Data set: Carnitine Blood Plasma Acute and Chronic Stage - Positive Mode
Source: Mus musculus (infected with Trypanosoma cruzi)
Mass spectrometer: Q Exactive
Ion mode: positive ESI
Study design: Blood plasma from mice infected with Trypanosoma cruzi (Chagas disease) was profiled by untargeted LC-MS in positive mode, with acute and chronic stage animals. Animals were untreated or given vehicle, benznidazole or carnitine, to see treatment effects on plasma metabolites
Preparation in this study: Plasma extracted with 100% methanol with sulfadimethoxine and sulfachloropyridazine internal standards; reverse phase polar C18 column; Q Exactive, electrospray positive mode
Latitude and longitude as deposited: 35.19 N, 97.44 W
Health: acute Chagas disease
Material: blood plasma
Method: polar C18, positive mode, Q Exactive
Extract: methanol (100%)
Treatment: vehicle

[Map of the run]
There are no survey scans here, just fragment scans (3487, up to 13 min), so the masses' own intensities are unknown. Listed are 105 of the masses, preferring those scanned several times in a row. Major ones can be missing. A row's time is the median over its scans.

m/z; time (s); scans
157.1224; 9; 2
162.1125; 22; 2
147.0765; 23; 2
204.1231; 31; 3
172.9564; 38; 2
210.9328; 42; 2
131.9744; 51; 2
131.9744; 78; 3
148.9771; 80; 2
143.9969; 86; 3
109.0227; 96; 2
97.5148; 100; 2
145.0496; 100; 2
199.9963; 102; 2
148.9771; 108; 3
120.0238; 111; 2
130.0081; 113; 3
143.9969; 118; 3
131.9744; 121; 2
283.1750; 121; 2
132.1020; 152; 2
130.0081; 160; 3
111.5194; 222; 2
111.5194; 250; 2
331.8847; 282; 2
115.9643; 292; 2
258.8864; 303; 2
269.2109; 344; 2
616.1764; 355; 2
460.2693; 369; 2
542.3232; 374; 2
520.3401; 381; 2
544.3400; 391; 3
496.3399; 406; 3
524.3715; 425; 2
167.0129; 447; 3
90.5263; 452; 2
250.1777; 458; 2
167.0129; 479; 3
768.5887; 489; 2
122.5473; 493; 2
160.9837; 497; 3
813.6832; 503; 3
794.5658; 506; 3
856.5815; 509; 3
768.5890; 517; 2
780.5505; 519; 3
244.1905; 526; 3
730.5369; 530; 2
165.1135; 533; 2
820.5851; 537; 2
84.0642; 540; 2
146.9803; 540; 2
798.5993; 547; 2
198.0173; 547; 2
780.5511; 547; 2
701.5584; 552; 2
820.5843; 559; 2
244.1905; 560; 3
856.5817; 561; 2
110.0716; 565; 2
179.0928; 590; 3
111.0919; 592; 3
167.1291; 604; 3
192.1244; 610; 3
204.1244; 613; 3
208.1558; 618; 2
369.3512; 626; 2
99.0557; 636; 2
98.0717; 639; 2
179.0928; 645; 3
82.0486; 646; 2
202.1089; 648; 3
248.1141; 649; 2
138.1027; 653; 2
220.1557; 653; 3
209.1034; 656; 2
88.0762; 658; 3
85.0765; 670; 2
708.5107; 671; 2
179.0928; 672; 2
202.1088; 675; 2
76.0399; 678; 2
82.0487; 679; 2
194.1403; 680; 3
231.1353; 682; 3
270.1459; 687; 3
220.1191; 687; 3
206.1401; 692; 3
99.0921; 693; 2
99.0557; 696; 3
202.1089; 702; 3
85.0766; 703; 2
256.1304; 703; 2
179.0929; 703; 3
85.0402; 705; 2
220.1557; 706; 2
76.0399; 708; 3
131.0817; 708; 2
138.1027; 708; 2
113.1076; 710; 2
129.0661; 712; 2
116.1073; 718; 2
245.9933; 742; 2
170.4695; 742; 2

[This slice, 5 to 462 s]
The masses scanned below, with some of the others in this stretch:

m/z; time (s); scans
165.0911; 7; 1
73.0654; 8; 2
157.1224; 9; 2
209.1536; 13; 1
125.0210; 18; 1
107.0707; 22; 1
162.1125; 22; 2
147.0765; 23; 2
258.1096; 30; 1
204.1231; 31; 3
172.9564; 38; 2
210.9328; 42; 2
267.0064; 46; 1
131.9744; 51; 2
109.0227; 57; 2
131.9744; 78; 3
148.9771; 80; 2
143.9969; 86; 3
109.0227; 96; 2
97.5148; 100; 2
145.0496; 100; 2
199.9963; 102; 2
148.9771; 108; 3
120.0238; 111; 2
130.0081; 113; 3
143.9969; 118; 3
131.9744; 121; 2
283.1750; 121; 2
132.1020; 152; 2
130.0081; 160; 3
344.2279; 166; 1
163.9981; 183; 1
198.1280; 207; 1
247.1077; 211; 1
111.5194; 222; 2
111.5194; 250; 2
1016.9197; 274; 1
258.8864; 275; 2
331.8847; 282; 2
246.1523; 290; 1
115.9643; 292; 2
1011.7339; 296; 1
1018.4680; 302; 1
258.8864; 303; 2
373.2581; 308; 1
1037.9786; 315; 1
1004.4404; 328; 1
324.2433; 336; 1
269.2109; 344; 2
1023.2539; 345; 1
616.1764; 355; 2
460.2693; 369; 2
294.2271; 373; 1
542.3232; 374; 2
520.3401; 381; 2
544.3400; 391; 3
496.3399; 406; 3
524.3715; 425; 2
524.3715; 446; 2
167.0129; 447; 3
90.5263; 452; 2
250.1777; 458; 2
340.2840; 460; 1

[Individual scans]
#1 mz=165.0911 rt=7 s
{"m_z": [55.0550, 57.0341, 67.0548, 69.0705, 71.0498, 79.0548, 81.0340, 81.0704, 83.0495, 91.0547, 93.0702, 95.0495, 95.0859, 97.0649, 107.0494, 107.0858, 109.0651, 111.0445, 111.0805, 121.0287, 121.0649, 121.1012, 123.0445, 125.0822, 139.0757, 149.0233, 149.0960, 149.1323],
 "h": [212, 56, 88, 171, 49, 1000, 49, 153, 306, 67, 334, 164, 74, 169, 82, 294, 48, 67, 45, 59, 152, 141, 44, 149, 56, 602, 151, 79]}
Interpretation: The ion is C10H13O2+.
Assigned peaks:
55.0550 C4H7+ (loss of C6H6O2)
57.0341 C3H5O+ (loss of C7H8O)
67.0548 C5H7+ (loss of C5H6O2)
69.0705 C5H9+ (loss of C5H4O2)
71.0498 C4H7O+ (loss of C6H6O)
79.0548 C6H7+ (loss of C4H6O2)
81.0340 C5H5O+ (loss of C5H8O)
81.0704 C6H9+ (loss of C4H4O2)
83.0495 C5H7O+ (loss of C5H6O)
91.0547 C7H7+ (loss of C3H6O2)
93.0702 C7H9+ (loss of C3H4O2)
95.0495 C6H7O+ (loss of C4H6O)
95.0859 C7H11+ (loss of C3H2O2)
97.0649 C6H9O+ (loss of C4H4O)
107.0494 C7H7O+ (loss of C3H6O)
107.0858 C8H11+ (loss of C2H2O2)
109.0651 C7H9O+ (loss of C3H4O)
111.0445 C6H7O2+ (loss of C4H6)
111.0805 C7H11O+ (loss of C3H2O)
121.0287 C7H5O2+ (loss of C3H8)
121.0649 C8H9O+ (loss of C2H4O)
121.1012 C9H13+ (loss of CO2)
123.0445 C7H7O2+ (loss of C3H6)
139.0757 C8H11O2+ (loss of C2H2)

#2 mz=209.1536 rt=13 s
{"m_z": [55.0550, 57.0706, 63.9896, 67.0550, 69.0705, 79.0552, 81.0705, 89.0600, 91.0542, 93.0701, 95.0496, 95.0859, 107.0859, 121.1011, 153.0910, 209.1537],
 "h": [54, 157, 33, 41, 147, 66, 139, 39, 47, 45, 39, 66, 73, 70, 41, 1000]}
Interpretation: The ion is C13H21O2+.
Assigned peaks:
55.0550 C4H7+ (loss of C9H14O2)
57.0706 C4H9+ (loss of C9H12O2)
67.0550 C5H7+ (loss of C8H14O2)
69.0705 C5H9+ (loss of C8H12O2)
79.0552 C6H7+ (loss of C7H14O2)
81.0705 C6H9+ (loss of C7H12O2)
91.0542 C7H7+ (loss of C6H14O2)
93.0701 C7H9+ (loss of C6H12O2)
95.0496 C6H7O+ (loss of C7H14O)
95.0859 C7H11+ (loss of C6H10O2)
107.0859 C8H11+ (loss of C5H10O2)
121.1011 C9H13+ (loss of C4H8O2)
153.0910 C9H13O2+ (loss of C4H8)
209.1537 C13H21O2+ precursor

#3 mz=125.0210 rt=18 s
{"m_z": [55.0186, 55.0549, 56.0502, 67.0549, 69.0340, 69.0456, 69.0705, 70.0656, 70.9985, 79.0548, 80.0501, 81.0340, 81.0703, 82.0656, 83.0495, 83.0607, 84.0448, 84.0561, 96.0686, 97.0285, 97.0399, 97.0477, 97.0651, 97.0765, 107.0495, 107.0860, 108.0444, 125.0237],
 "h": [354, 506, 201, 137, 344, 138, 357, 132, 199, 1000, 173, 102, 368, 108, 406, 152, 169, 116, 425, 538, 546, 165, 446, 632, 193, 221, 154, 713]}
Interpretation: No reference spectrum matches. Formula: undetermined. Low-mass fragments fit 69.0340 C4H5O+, 55.0186 C3H3O+.

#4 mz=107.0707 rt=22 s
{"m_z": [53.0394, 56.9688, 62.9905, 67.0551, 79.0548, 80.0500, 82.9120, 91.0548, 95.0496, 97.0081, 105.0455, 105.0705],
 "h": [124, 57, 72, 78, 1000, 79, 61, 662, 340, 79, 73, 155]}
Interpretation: The ion is C4H11O3+. A better scan would help confirm this.

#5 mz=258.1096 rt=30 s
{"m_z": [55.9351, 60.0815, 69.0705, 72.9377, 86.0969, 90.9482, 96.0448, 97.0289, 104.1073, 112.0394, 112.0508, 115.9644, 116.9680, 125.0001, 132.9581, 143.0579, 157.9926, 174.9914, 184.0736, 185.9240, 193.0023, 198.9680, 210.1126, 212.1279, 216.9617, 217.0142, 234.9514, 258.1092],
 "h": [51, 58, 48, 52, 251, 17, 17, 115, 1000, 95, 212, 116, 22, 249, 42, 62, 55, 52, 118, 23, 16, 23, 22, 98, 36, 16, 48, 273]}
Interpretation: Level 3: C8H20NO6P | [M+H]+ | Glycero-3-phosphocholine or isomer | O(CC[N+](C)(C)C)P(=O)([O-])OCC(O)CO.
Assigned peaks:
60.0815 C3H10N+ (loss of C5H11O6P)
86.0969 C5H12N+ (loss of C3H9O6P)
104.1073 C5H14NO+ (loss of C3H7O5P)
125.0001 C2H6O4P+ (loss of C6H15NO2)
184.0736 C5H15NO4P+ (loss of C3H6O2)
258.1092 C8H21NO6P+ precursor

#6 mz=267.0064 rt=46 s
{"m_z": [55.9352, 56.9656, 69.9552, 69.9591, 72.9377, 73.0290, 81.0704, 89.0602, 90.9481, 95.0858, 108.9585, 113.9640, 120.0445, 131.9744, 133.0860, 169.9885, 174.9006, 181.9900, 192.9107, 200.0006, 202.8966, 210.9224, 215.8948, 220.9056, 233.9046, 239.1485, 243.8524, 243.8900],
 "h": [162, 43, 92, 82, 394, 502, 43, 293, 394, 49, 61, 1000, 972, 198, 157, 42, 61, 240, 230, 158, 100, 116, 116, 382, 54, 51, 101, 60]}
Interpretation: Probably not a sample metabolite as such: iron adduct ion, FeC6H14N3O3Cl+.

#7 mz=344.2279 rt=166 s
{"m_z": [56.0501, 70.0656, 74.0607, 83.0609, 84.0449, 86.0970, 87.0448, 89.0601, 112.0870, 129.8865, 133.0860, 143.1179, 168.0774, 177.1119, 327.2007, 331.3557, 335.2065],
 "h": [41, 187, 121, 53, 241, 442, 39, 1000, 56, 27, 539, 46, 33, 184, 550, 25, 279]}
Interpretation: The ion is C14H34NO8+. Likely class: Organooxygen compounds.
Assigned peaks:
89.0601 C4H9O2+
133.0860 C6H13O3+
177.1119 C8H17O4+
327.2007 C14H31O8+ (loss of NH3)

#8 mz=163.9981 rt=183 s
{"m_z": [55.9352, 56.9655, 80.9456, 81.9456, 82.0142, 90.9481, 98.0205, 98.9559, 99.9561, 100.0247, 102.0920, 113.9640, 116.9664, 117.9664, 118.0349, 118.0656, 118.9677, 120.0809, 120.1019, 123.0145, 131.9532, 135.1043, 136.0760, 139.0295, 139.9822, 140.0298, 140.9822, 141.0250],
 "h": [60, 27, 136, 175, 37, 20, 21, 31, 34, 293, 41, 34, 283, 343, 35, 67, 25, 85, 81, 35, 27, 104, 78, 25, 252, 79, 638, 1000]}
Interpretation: Likely inorganic or metal-containing ion.

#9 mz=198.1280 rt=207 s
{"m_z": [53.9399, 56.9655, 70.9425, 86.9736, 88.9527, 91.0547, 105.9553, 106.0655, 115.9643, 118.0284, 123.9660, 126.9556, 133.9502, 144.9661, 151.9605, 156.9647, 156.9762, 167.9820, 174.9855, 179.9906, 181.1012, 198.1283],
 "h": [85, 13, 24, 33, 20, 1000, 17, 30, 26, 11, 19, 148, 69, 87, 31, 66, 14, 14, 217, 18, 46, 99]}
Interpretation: The ion is C14H16N+. Likely class: Benzene and substituted derivatives.
Assigned peaks:
91.0547 C7H7+ (loss of C7H9N)
181.1012 C14H13+ (loss of NH3)
198.1283 C14H16N+ precursor

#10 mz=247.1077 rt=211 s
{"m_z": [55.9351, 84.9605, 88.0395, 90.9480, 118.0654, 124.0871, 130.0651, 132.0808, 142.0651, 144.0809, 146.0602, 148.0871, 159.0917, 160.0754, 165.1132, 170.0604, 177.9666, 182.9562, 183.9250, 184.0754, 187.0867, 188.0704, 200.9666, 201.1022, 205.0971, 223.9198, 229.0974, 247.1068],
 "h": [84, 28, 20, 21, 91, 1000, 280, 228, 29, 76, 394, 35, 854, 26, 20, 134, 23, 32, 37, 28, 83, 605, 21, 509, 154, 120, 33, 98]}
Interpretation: [M+H]+ of C13H14N2O3, probably N-Acetyltryptophan, CC(=O)NC(Cc1c[nH]c2ccccc12)C(=O)O. Likely class: Carboxylic acids and derivatives.
Possible structures for C13H14N2O3 [M+H]+ (probability):
N-Acetyltryptophan, CC(=O)NC(Cc1c[nH]c2ccccc12)C(=O)O, p=85%
not listed, p=15%
Assigned peaks:
118.0654 C8H8N+ (*c1c[nH]c2ccccc12)
130.0651 C9H8N+ indolylmethyl (quinolinium)
132.0808 C9H10N+ (*Cc1c[nH]c2ccccc12)
144.0809 C10H10N+ (loss of C3H5NO3)
146.0602 C9H8NO+ (loss of C4H7NO2)
159.0917 C10H11N2+ tryptophan immonium
170.0604 C11H8NO+ (loss of C2H7NO2)
187.0867 C11H11N2O+ (loss of C2H4O2)
188.0704 C11H10NO2+ (*C(Cc1c[nH]c2ccccc12)C(=O)O)
201.1022 C12H13N2O+ (loss of CH2O2)
205.0971 C11H13N2O2+ (loss of C2H2O)
247.1068 C13H15N2O3+ precursor

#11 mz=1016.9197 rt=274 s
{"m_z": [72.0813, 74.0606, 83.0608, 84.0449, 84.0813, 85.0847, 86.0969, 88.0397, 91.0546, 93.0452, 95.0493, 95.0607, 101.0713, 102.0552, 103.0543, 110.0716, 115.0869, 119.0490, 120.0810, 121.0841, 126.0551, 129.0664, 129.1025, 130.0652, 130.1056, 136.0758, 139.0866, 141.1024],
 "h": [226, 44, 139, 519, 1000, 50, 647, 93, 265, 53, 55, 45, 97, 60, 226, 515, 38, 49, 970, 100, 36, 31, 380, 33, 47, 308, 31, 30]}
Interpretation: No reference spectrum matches. Formula: undetermined. Low-mass fragments fit 129.1025 C6H13N2O+, 120.0810 C8H10N+, 110.0716 C5H8N3+, 103.0543 C8H7+, 102.0552 C4H8NO2+, 101.0713 C4H9N2O+, 95.0493 C6H7O+, 93.0452 C5H5N2+, 91.0546 C7H7+, 88.0397 C3H6NO2+, 86.0969 C5H12N+, 84.0813 C5H10N+, 84.0449 C4H6NO+, 83.0608 C4H7N2+, 72.0813 C4H10N+. Possible markers: 120.0810 (phenylalanine immonium), 110.0716 (histidine immonium), 91.0546 (benzyl or tropylium).

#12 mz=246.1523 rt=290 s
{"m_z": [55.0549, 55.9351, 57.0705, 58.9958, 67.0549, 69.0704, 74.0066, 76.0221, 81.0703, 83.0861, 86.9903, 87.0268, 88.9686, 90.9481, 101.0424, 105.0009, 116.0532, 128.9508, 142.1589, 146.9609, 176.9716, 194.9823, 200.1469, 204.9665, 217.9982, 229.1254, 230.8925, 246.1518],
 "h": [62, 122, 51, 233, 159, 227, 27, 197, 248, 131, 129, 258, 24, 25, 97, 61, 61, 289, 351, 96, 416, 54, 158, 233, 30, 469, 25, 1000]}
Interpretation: [M+H]+ of C12H23NO2S, probably 2-octyl-1,3-thiazolidine-4-carboxylic acid, CCCCCCCCC1NC(C(=O)O)CS1. Likely class: Carboxylic acids and derivatives.
Possible structures for C12H23NO2S [M+H]+ (probability):
2-octyl-1,3-thiazolidine-4-carboxylic acid, CCCCCCCCC1NC(C(=O)O)CS1, p=72%
not listed, p=28%
Assigned peaks:
55.0549 C4H7+ (loss of C8H17NO2S)
57.0705 C4H9+ (*CCCC)
58.9958 C2H3S+ (loss of C10H21NO2)
67.0549 C5H7+ (loss of C7H17NO2S)
69.0704 C5H9+ (loss of C7H15NO2S)
74.0066 C2H4NS+ (loss of C10H20O2)
76.0221 C2H6NS+ (loss of C10H18O2)
81.0703 C6H9+ (loss of C6H15NO2S)
83.0861 C6H11+ (loss of C6H13NO2S)
86.9903 C3H3OS+ (loss of C9H21NO)
87.0268 C4H7S+ (loss of C8H17NO2)
88.9686 C2HO2S+ (loss of C10H23N)
101.0424 C5H9S+ (loss of C7H15NO2)
105.0009 C3H5O2S+ (loss of C9H19N)
116.0532 C5H10NS+ (loss of C7H14O2)
142.1589 C9H20N+ (loss of C3H4O2S)
200.1469 C11H22NS+ (loss of CH2O2)
229.1254 C12H21O2S+ (loss of NH3)
246.1518 C12H24NO2S+ precursor

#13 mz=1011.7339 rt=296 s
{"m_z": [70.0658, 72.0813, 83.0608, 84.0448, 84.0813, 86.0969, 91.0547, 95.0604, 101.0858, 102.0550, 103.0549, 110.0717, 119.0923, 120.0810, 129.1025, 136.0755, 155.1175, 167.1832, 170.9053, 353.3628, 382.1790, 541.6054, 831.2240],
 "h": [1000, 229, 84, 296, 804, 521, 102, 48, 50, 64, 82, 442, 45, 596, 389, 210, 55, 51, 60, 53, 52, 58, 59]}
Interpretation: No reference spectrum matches. Formula: undetermined. Low-mass fragments fit 129.1025 C6H13N2O+, 120.0810 C8H10N+, 110.0717 C5H8N3+, 103.0549 C8H7+, 102.0550 C4H8NO2+, 91.0547 C7H7+, 86.0969 C5H12N+, 84.0813 C5H10N+, 84.0448 C4H6NO+, 83.0608 C4H7N2+, 72.0813 C4H10N+, 70.0658 C4H8N+. Possible markers: 120.0810 (phenylalanine immonium), 110.0717 (histidine immonium), 86.0969 (leucine or isoleucine immonium).

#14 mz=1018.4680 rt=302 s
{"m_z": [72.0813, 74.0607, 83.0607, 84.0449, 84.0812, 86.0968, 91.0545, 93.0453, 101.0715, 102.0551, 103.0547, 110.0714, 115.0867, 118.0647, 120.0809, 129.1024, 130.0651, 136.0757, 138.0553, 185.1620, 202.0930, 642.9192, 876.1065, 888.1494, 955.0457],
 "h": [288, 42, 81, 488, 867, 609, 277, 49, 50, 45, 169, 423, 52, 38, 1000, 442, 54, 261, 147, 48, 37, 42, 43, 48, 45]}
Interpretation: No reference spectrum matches. Formula: undetermined. Low-mass fragments fit 138.0553 C7H8NO2+, 130.0651 C9H8N+, 120.0809 C8H10N+, 115.0867 C5H11N2O+, 110.0714 C5H8N3+, 103.0547 C8H7+, 91.0545 C7H7+, 86.0968 C5H12N+, 84.0812 C5H10N+, 84.0449 C4H6NO+, 83.0607 C4H7N2+, 72.0813 C4H10N+. Possible markers: 120.0809 (phenylalanine immonium), 110.0714 (histidine immonium), 91.0545 (benzyl or tropylium).

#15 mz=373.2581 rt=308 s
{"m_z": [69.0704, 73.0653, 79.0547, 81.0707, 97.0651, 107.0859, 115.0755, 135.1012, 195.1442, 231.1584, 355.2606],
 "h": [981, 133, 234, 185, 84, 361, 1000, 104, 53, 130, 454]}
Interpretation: Likely formula C20H36O6 ([M+H]+, ion C20H37O6+).
Assigned peaks:
69.0704 C5H9+
73.0653 C4H9O+
79.0547 C6H7+
81.0707 C6H9+
97.0651 C6H9O+
107.0859 C8H11+
115.0755 C6H11O2+
135.1012 C6H15O3+

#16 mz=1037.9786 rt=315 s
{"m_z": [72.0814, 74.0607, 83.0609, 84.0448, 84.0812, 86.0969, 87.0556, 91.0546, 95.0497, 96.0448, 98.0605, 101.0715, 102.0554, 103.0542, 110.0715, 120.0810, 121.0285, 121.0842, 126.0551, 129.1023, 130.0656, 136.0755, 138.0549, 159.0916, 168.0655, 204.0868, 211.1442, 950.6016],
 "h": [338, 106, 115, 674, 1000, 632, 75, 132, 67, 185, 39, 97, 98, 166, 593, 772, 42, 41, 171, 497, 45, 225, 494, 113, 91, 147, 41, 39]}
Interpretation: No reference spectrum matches. Formula: undetermined. Low-mass fragments fit 159.0916 C10H11N2+, 120.0810 C8H10N+, 110.0715 C5H8N3+, 103.0542 C8H7+, 102.0554 C4H8NO2+, 101.0715 C4H9N2O+, 96.0448 C5H6NO+, 95.0497 C6H7O+, 91.0546 C7H7+, 87.0556 C3H7N2O+, 86.0969 C5H12N+, 84.0812 C5H10N+, 84.0448 C4H6NO+, 83.0609 C4H7N2+, 74.0607 C3H8NO+, 72.0814 C4H10N+. Possible markers: 120.0810 (phenylalanine immonium), 110.0715 (histidine immonium), 86.0969 (leucine or isoleucine immonium).

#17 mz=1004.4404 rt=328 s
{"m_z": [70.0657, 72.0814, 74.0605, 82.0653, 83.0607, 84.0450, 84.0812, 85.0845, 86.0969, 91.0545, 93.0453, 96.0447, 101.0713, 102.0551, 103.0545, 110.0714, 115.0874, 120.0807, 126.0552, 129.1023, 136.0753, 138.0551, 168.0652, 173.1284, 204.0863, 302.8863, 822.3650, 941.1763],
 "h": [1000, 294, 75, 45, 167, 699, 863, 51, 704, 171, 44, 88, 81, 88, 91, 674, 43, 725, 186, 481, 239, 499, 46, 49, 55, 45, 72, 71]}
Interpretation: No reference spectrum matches. Formula: undetermined. Low-mass fragments fit 126.0552 C6H8NO2+, 120.0807 C8H10N+, 110.0714 C5H8N3+, 103.0545 C8H7+, 102.0551 C4H8NO2+, 101.0713 C4H9N2O+, 96.0447 C5H6NO+, 91.0545 C7H7+, 86.0969 C5H12N+, 84.0812 C5H10N+, 84.0450 C4H6NO+, 83.0607 C4H7N2+, 74.0605 C3H8NO+, 72.0814 C4H10N+, 70.0657 C4H8N+. Possible markers: 120.0807 (phenylalanine immonium), 110.0714 (histidine immonium), 91.0545 (benzyl or tropylium).

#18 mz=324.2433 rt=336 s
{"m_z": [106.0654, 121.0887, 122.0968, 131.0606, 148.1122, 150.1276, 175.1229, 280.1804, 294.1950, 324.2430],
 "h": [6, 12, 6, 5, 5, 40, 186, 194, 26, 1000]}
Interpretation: The ion is C21H30N3+. Likely class: Benzene and substituted derivatives.
Assigned peaks:
150.1276 C10H16N+ (loss of C11H14N2)
175.1229 C11H15N2+ (loss of C10H15N)
280.1804 C18H22N3+ (loss of C3H8)
324.2430 C21H30N3+ precursor

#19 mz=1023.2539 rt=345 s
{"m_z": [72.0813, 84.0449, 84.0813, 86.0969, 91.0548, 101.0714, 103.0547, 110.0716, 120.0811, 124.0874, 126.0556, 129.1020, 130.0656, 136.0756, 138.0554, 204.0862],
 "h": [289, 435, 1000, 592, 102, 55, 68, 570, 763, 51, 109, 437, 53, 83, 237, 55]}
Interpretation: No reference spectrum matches. Formula: undetermined. Low-mass fragments fit 138.0554 C7H8NO2+, 130.0656 C9H8N+, 126.0556 C6H8NO2+, 124.0874 C6H10N3+, 120.0811 C8H10N+, 110.0716 C5H8N3+, 103.0547 C8H7+, 101.0714 C4H9N2O+, 91.0548 C7H7+, 86.0969 C5H12N+, 84.0813 C5H10N+, 84.0449 C4H6NO+, 72.0813 C4H10N+. Possible markers: 120.0811 (phenylalanine immonium), 110.0716 (histidine immonium), 86.0969 (leucine or isoleucine immonium).

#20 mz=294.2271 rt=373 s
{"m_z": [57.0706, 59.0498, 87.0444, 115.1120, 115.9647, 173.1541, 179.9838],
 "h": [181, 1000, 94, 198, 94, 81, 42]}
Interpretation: Likely formula C14H28O5 ([M+NH4]+, ion C14H32NO5+).
Assigned peaks:
57.0706 C4H9+
59.0498 C3H7O+
87.0444 C4H7O2+
115.1120 C7H15O+ (loss of C7H17NO4)
173.1541 C10H21O2+ (loss of C4H11NO3)

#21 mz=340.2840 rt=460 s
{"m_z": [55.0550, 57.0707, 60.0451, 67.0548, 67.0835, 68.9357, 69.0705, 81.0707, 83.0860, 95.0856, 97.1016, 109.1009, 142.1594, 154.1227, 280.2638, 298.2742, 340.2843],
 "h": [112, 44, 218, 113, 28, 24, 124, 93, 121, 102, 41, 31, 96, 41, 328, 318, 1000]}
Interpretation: The ion is C20H38NO3+.
Assigned peaks:
55.0550 C4H7+
57.0707 C4H9+
60.0451 C2H6NO+
67.0548 C5H7+
69.0705 C5H9+
81.0707 C6H9+
83.0860 C6H11+
95.0856 C7H11+
97.1016 C7H13+
109.1009 C8H13+
142.1594 C9H20N+ (loss of C11H18O3)
154.1227 C9H16NO+ (loss of C11H22O2)
280.2638 C18H34NO+ (loss of C2H4O2)
298.2742 C18H36NO2+ (loss of C2H2O)
340.2843 C20H38NO3+ precursor

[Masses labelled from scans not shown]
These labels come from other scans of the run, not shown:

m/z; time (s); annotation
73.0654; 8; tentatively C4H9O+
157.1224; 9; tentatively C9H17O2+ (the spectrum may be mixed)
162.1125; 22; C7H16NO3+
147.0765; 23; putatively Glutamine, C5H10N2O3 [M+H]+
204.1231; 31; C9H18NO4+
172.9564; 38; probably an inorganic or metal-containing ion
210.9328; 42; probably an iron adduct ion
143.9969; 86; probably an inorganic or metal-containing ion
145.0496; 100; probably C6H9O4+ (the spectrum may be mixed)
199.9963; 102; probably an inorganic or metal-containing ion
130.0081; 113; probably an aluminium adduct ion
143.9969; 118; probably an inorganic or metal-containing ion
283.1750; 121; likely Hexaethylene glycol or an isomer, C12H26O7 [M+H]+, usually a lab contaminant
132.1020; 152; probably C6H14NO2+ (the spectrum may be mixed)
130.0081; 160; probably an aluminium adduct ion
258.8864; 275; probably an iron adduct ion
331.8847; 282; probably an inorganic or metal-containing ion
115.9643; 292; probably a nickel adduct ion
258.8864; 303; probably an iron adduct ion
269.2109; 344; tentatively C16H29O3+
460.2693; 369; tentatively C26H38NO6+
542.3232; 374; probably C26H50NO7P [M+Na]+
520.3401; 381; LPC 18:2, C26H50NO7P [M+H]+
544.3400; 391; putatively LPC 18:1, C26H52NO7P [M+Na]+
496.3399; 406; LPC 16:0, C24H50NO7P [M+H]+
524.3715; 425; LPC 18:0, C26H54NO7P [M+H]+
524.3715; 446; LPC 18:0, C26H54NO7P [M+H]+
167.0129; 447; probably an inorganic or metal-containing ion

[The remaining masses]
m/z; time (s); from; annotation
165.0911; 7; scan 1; C10H13O2+
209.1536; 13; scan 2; C13H21O2+
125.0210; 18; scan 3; not assigned
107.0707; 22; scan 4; probably C4H11O3+
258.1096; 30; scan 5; tentatively Glycero-3-phosphocholine or an isomer, C8H20NO6P [M+H]+
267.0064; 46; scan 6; probably an iron adduct ion
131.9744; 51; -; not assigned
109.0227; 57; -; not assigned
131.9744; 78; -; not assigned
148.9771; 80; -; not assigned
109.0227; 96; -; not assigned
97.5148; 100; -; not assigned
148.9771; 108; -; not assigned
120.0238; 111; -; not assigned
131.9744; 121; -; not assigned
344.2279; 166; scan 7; C14H34NO8+
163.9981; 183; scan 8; probably an inorganic or metal-containing ion
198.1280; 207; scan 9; C14H16N+
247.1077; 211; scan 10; likely N-Acetyltryptophan, C13H14N2O3 [M+H]+
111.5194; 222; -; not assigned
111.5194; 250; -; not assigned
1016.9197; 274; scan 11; not assigned
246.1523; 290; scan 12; likely 2-octyl-1,3-thiazolidine-4-carboxylic acid, C12H23NO2S [M+H]+
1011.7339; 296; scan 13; not assigned
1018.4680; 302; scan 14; not assigned
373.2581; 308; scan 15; probably C20H36O6 [M+H]+
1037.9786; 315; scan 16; not assigned
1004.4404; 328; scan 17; not assigned
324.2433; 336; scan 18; C21H30N3+
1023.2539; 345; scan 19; not assigned
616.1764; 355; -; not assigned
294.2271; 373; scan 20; probably C14H28O5 [M+NH4]+
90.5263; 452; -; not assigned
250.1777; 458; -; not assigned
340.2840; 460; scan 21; C20H38NO3+